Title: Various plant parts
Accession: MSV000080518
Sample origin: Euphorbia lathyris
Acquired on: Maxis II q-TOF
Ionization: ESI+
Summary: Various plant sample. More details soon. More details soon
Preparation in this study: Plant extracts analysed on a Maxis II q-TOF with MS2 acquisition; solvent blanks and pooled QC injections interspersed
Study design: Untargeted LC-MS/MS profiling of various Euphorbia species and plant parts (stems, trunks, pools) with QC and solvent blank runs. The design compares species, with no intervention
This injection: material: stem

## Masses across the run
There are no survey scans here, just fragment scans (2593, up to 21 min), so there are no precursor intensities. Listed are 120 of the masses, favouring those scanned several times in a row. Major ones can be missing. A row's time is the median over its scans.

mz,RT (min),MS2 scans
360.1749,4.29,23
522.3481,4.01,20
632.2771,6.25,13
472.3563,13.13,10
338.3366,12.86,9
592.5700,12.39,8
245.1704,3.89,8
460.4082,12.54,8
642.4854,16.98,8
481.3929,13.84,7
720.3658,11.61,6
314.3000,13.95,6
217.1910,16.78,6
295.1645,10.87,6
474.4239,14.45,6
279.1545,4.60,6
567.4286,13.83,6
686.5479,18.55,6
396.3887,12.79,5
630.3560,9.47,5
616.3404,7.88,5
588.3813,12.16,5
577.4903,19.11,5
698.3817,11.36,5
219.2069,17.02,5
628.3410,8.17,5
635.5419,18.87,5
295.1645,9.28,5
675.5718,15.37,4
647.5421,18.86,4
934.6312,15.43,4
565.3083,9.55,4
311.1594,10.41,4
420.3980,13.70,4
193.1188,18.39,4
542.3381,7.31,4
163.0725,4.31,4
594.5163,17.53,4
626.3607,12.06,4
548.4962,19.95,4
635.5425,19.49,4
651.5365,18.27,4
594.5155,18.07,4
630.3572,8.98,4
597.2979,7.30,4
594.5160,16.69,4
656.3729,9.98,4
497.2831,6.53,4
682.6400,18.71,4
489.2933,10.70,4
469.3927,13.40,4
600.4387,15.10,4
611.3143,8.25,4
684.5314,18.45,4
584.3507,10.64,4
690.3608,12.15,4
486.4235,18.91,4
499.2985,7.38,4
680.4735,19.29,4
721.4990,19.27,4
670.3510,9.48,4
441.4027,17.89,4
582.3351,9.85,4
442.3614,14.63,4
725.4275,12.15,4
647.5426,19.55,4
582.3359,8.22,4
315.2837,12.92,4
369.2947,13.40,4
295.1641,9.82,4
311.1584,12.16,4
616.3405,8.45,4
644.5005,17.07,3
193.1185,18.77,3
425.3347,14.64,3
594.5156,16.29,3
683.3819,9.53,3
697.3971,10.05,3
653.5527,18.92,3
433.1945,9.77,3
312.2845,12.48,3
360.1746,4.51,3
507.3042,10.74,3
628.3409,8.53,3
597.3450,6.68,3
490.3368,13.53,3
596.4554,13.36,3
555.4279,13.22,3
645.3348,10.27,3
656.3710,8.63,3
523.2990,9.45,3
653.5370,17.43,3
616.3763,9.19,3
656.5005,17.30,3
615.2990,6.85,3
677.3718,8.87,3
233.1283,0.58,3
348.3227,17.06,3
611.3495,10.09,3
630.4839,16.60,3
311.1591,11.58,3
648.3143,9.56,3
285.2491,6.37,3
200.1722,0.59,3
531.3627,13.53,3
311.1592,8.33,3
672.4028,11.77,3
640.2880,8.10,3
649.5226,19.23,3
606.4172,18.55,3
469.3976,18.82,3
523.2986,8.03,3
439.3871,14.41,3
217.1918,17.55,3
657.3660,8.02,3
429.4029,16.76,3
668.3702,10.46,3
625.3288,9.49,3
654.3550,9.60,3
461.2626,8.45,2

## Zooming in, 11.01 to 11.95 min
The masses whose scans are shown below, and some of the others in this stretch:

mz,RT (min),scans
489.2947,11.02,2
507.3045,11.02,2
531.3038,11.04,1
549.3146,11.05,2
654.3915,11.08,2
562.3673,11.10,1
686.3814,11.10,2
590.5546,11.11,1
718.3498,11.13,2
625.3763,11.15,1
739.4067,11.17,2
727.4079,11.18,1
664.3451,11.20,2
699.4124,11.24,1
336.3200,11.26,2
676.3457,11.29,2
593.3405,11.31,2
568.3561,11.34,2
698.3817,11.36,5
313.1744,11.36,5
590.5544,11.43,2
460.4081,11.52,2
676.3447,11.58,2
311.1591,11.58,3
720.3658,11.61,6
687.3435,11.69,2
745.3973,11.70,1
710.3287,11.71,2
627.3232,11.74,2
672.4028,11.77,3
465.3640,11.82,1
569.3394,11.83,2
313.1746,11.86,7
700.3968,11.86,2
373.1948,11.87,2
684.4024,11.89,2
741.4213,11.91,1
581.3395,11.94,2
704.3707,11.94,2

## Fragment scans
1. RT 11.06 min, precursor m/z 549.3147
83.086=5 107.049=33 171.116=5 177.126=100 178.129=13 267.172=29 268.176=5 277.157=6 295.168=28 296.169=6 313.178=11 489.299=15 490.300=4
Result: Formula candidates: C29H45N2O8+ 0.18. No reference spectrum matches.

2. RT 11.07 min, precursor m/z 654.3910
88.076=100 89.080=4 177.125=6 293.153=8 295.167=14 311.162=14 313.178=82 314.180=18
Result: Tentative composition C38H56NO8+. Confidence 0.51.
Annotated peaks: 313.178: C20H25O3+ | 311.162: C20H23O3+ | 295.167: C20H23O2+ | 293.153: C20H21O2+ | 88.076: C4H10NO+

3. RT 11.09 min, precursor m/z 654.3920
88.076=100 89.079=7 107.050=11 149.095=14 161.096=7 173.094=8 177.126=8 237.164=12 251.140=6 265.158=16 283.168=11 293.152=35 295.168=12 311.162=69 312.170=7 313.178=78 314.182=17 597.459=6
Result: Tentative composition C38H56NO8+. Confidence 0.51.
Annotated peaks: 313.178: C20H25O3+ | 311.162: C20H23O3+ | 295.168: C20H23O2+ | 293.152: C20H21O2+ | 283.168: C19H23O2+ | 265.158: C19H21O+ | 251.140: C18H19O+ | 237.164: C18H21+ | 177.126: C12H17O+ | 173.094: C12H13O+ | 161.096: C11H13O+ | 149.095: C10H13O+ | 107.050: C7H7O+ | 88.076: C4H10NO+

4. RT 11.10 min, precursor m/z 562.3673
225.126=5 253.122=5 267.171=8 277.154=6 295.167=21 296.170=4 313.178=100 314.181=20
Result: C32H52NO7+; most likely C32H48O7 as [M+NH4]+. No structure assigned. This scan alone may not settle the call. Confidence 0.79.
Annotated peaks: 313.178: C20H25O3+ | 295.167: C20H23O2+ | 267.171: C19H23O+ | 253.122: C17H17O2+ | 225.126: C16H17O+

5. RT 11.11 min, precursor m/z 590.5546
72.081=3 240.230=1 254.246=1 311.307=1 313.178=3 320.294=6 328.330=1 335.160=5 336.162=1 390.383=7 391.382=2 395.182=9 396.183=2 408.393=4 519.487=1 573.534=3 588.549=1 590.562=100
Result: Low-mass fragments fit 72.081 C4H10N+. No confident formula. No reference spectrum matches.

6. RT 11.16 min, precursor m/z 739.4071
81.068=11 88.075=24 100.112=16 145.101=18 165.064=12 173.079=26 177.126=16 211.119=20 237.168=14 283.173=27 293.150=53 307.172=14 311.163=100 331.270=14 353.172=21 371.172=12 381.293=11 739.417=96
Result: Low-mass fragments fit 100.112 C6H14N+, 88.075 C4H10NO+. No confident formula. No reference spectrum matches.

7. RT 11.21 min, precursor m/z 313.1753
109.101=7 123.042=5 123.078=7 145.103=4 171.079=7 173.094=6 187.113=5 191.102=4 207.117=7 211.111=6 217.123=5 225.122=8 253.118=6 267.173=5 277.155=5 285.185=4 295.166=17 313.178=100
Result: Mass differences fit H2O to 295.166, 2 H2O to 277.155. Formula candidates: C15H25N2O5+ 0.84. The first would be C15H24N2O5 as [M+H]+. If C15H25N2O5+: peaks explained: 295.166 C15H23N2O4+, 277.155 C15H21N2O3+, 267.173 C14H23N2O3+, 253.118 C12H17N2O4+, 225.122 C11H17N2O3+, 217.123 C14H17O2+, 191.102 C7H15N2O4+, 187.113 C13H15O+, 173.094 C12H13O+, 171.079 C12H11O+, 145.103 C11H13+, 123.078 C8H11O+, 109.101 C8H13+. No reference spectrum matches.

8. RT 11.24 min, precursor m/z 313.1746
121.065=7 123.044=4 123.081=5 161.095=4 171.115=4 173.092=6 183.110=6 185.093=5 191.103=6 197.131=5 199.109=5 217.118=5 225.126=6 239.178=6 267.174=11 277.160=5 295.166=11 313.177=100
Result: No confident formula. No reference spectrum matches.

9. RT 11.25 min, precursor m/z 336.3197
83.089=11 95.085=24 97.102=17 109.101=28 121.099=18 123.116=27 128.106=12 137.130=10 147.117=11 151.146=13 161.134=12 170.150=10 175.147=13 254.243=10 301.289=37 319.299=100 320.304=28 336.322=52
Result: Low-mass fragments fit 97.102 C7H13+. No confident formula. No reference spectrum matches.

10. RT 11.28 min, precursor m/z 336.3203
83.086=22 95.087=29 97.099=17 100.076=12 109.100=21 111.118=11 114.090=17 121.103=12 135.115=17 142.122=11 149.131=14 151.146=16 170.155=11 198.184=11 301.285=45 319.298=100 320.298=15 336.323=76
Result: Mass differences fit H2O + NH3 to 301.285. Low-mass fragments fit 111.118 C8H15+, 95.087 C7H11+, 83.086 C6H11+. No confident formula. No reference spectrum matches.

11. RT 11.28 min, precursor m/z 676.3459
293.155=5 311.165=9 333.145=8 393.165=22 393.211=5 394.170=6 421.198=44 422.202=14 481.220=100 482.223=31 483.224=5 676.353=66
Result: C39H50NO9+; most likely C39H46O9 as [M+NH4]+. No structure assigned. This scan alone may not settle the call. Confidence 0.82.
Annotated peaks: 676.353: C39H50NO9+ precursor | 481.220: C28H33O7+ | 421.198: C26H29O5+ | 393.211: C18H33O9+ | 393.165: C24H25O5+ | 333.145: C22H21O3+ | 311.165: C20H23O3+ | 293.155: C20H21O2+

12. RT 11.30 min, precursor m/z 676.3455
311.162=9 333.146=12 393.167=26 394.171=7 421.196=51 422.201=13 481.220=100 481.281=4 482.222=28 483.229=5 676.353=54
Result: C39H50NO9+; most likely C39H46O9 as [M+NH4]+. No structure assigned. This scan alone may not settle the call. Confidence 0.80.
Annotated peaks: 676.353: C39H50NO9+ precursor | 481.281: C26H41O8+ | 481.220: C28H33O7+ | 421.196: C26H29O5+ | 393.167: C24H25O5+ | 333.146: C22H21O3+ | 311.162: C20H23O3+

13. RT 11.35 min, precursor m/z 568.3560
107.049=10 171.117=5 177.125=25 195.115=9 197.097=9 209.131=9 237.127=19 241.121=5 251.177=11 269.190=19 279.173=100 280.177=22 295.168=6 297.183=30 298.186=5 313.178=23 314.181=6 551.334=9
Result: Formula candidates: C27H55NO9P+ 0.08. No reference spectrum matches.

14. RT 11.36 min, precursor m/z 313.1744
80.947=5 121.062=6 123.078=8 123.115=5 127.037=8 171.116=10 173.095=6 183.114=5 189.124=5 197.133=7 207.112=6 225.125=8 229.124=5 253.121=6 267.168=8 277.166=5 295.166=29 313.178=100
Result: Mass differences fit H2O to 295.166, CH2O2 to 267.168. Formula candidates: C15H25N2O5+ 0.79. The first would be C15H24N2O5 as [M+H]+. If C15H25N2O5+: assigned product ions: 295.166 C15H23N2O4+, 267.168 C14H23N2O3+, 253.121 C12H17N2O4+, 225.125 C11H17N2O3+, 207.112 C11H15N2O2+, 189.124 C8H17N2O3+, 183.114 C9H15N2O2+, 173.095 C12H13O+, 171.116 C13H15+, 127.037 C6H7O3+, 123.115 C9H15+, 123.078 C8H11O+, 121.062 C3H9N2O3+. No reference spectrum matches.

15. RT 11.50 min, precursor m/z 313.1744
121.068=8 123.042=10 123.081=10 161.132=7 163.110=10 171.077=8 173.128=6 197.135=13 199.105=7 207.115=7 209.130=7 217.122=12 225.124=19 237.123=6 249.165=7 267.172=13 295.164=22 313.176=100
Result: Mass differences fit H2O to 295.164. Formula candidates: C15H25N2O5+ 0.83. The first would be C15H24N2O5 as [M+H]+. If C15H25N2O5+: assigned product ions: 295.164 C15H23N2O4+, 267.172 C14H23N2O3+, 237.123 C12H17N2O3+, 225.124 C11H17N2O3+, 217.122 C14H17O2+, 209.130 C11H17N2O2+, 207.115 C11H15N2O2+, 199.105 C9H15N2O3+, 173.128 C8H17N2O2+, 171.077 C7H11N2O3+, 163.110 C11H15O+, 161.132 C12H17+, 123.081 C8H11O+, 123.042 C7H7O2+. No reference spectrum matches.

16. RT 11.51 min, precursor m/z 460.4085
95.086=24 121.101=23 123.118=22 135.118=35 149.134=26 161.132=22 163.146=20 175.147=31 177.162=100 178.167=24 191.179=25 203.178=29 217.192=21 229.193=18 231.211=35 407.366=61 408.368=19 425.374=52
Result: Mass differences fit H2O + NH3 to 425.374. Low-mass fragments fit 149.134 C11H17+, 135.118 C10H15+, 123.118 C9H15+, 95.086 C7H11+. No confident formula. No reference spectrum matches.

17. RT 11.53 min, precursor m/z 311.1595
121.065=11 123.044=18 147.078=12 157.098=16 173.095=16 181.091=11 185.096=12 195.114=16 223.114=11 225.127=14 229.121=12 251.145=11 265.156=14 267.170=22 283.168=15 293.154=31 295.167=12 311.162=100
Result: Mass differences fit CO2 to 267.170. No confident formula. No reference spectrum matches.

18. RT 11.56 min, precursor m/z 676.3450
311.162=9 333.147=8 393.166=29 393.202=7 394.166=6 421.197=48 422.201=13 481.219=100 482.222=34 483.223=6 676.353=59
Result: Composition C39H50NO9+; not identified further. Confidence 0.94. Likely class: Prenol lipids. This scan alone may not settle the call.
Annotated peaks: 676.353: C39H50NO9+ precursor | 481.219: C28H33O7+ | 421.197: C26H29O5+ | 394.166: C23H24NO5+ | 393.202: C25H29O4+ | 393.166: C24H25O5+ | 333.147: C22H21O3+ | 311.162: C20H23O3+

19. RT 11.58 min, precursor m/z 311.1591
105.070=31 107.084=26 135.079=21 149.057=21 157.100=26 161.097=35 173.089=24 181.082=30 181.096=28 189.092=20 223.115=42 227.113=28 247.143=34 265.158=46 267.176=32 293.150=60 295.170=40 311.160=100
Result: Mass differences fit H2O to 293.150, CH2O2 + H2O to 247.143. No confident formula. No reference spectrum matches.

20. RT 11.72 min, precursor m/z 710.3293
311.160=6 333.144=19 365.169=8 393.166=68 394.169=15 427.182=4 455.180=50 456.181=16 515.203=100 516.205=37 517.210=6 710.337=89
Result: Tentative composition C40H49NNaO9+. Another ion of the same compound would help confirm this. Confidence 0.68.
Annotated peaks: 710.337: C40H49NNaO9+ precursor | 365.169: C21H26NaO4+ | 333.144: C20H22NaO3+

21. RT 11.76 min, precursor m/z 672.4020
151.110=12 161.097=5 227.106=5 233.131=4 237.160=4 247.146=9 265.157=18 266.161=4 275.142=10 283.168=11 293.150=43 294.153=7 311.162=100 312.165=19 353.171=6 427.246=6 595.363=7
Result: Formula candidates: C38H59NO7P+ 0.10. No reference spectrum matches.

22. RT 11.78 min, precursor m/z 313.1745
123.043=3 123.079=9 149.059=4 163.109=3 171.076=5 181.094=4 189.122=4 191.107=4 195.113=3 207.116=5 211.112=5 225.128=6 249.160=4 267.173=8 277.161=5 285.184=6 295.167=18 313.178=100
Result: Mass differences fit CH2O2 + H2O to 249.160. Formula candidates: C15H25N2O5+ 0.77; C13H30O6P+ 0.14. The first would be C15H24N2O5 as [M+H]+. If C15H25N2O5+: fragments: 295.167 C15H23N2O4+, 267.173 C14H23N2O3+, 249.160 C14H21N2O2+, 195.113 C10H15N2O2+, 191.107 C12H15O2+, 189.122 C8H17N2O3+, 171.076 C7H11N2O3+, 149.059 C9H9O2+, 123.079 C8H11O+, 123.043 C7H7O2+. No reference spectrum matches.

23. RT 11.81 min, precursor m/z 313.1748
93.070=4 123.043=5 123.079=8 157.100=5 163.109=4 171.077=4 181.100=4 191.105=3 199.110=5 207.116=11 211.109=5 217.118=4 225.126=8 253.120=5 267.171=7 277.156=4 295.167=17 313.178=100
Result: Mass differences fit CH2O2 to 267.171. Formula candidates: C13H30O6P+ 0.17. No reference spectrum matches.

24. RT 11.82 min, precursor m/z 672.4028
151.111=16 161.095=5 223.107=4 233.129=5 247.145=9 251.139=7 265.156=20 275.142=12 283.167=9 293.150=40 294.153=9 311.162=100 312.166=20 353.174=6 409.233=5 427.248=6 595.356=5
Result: Formula candidates: C38H59NO7P+ 0.08. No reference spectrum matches.

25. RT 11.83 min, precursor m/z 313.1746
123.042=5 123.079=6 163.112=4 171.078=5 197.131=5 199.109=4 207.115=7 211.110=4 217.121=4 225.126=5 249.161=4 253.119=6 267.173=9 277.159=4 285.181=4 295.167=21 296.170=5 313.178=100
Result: Mass differences fit CO to 285.181. Formula candidates: C13H30O6P+ 0.14. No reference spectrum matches.

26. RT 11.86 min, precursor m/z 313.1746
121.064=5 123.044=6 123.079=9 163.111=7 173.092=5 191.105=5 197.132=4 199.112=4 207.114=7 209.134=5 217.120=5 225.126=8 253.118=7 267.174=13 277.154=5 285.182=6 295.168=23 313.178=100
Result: Mass differences fit CO to 285.182, 2 H2O to 277.154. No confident formula. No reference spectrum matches.

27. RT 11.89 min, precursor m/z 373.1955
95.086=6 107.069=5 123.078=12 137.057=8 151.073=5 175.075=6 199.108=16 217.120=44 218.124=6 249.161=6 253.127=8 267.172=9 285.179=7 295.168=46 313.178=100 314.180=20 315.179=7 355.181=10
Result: Tentative composition C22H29O5+. Confidence 0.55.
Annotated peaks: 313.178: C20H25O3+ | 295.168: C20H23O2+ | 267.172: C19H23O+ | 249.161: C19H21+ | 217.120: C14H17O2+ | 175.075: C11H11O2+ | 123.078: C8H11O+ | 107.069: C4H11O3+ | 95.086: C7H11+

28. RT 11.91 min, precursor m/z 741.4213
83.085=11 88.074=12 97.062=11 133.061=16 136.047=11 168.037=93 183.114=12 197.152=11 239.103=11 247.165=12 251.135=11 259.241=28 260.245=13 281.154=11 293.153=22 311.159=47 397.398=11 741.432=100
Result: Low-mass fragments fit 88.074 C4H10NO+, 83.085 C6H11+. No confident formula. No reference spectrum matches.

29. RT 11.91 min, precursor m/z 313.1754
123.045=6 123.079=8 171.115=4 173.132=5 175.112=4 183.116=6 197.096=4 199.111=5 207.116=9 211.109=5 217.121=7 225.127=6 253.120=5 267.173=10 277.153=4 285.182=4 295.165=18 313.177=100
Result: Mass differences fit H2O to 295.165, CO to 285.182, 2 H2O to 277.153. No confident formula. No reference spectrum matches.

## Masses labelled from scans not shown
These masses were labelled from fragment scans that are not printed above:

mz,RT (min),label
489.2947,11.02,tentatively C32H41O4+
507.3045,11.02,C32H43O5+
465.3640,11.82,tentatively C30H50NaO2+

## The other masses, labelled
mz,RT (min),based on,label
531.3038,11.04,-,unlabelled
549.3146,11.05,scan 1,unlabelled
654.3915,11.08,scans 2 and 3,tentatively C38H56NO8+
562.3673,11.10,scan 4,probably C32H48O7 [M+NH4]+
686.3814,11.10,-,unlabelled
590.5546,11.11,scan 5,unlabelled
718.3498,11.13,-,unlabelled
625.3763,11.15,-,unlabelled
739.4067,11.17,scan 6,unlabelled
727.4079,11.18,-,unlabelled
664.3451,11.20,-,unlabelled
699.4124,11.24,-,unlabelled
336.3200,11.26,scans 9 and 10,unlabelled
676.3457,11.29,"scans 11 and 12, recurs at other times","probably C39H46O9 [M+NH4]+ (perhaps background, or a peak's tail)"
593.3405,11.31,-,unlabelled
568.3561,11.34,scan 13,unlabelled
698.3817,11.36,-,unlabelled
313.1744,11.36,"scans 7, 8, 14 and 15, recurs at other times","unlabelled (perhaps background, or a peak's tail)"
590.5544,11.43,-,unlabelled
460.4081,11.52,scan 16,unlabelled
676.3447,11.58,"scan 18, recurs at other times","probably C39H50NO9+ (perhaps background, or a peak's tail)"
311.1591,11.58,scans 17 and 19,unlabelled
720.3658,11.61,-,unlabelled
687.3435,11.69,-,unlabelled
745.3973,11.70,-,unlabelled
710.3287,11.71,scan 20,tentatively C40H49NNaO9+
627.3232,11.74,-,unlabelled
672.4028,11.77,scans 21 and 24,unlabelled
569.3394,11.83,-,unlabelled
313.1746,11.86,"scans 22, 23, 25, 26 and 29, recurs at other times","unlabelled (perhaps background, or a peak's tail)"
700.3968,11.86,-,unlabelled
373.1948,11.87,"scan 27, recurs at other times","tentatively C22H29O5+ (perhaps background, or a peak's tail)"
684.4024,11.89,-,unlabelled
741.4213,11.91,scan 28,unlabelled
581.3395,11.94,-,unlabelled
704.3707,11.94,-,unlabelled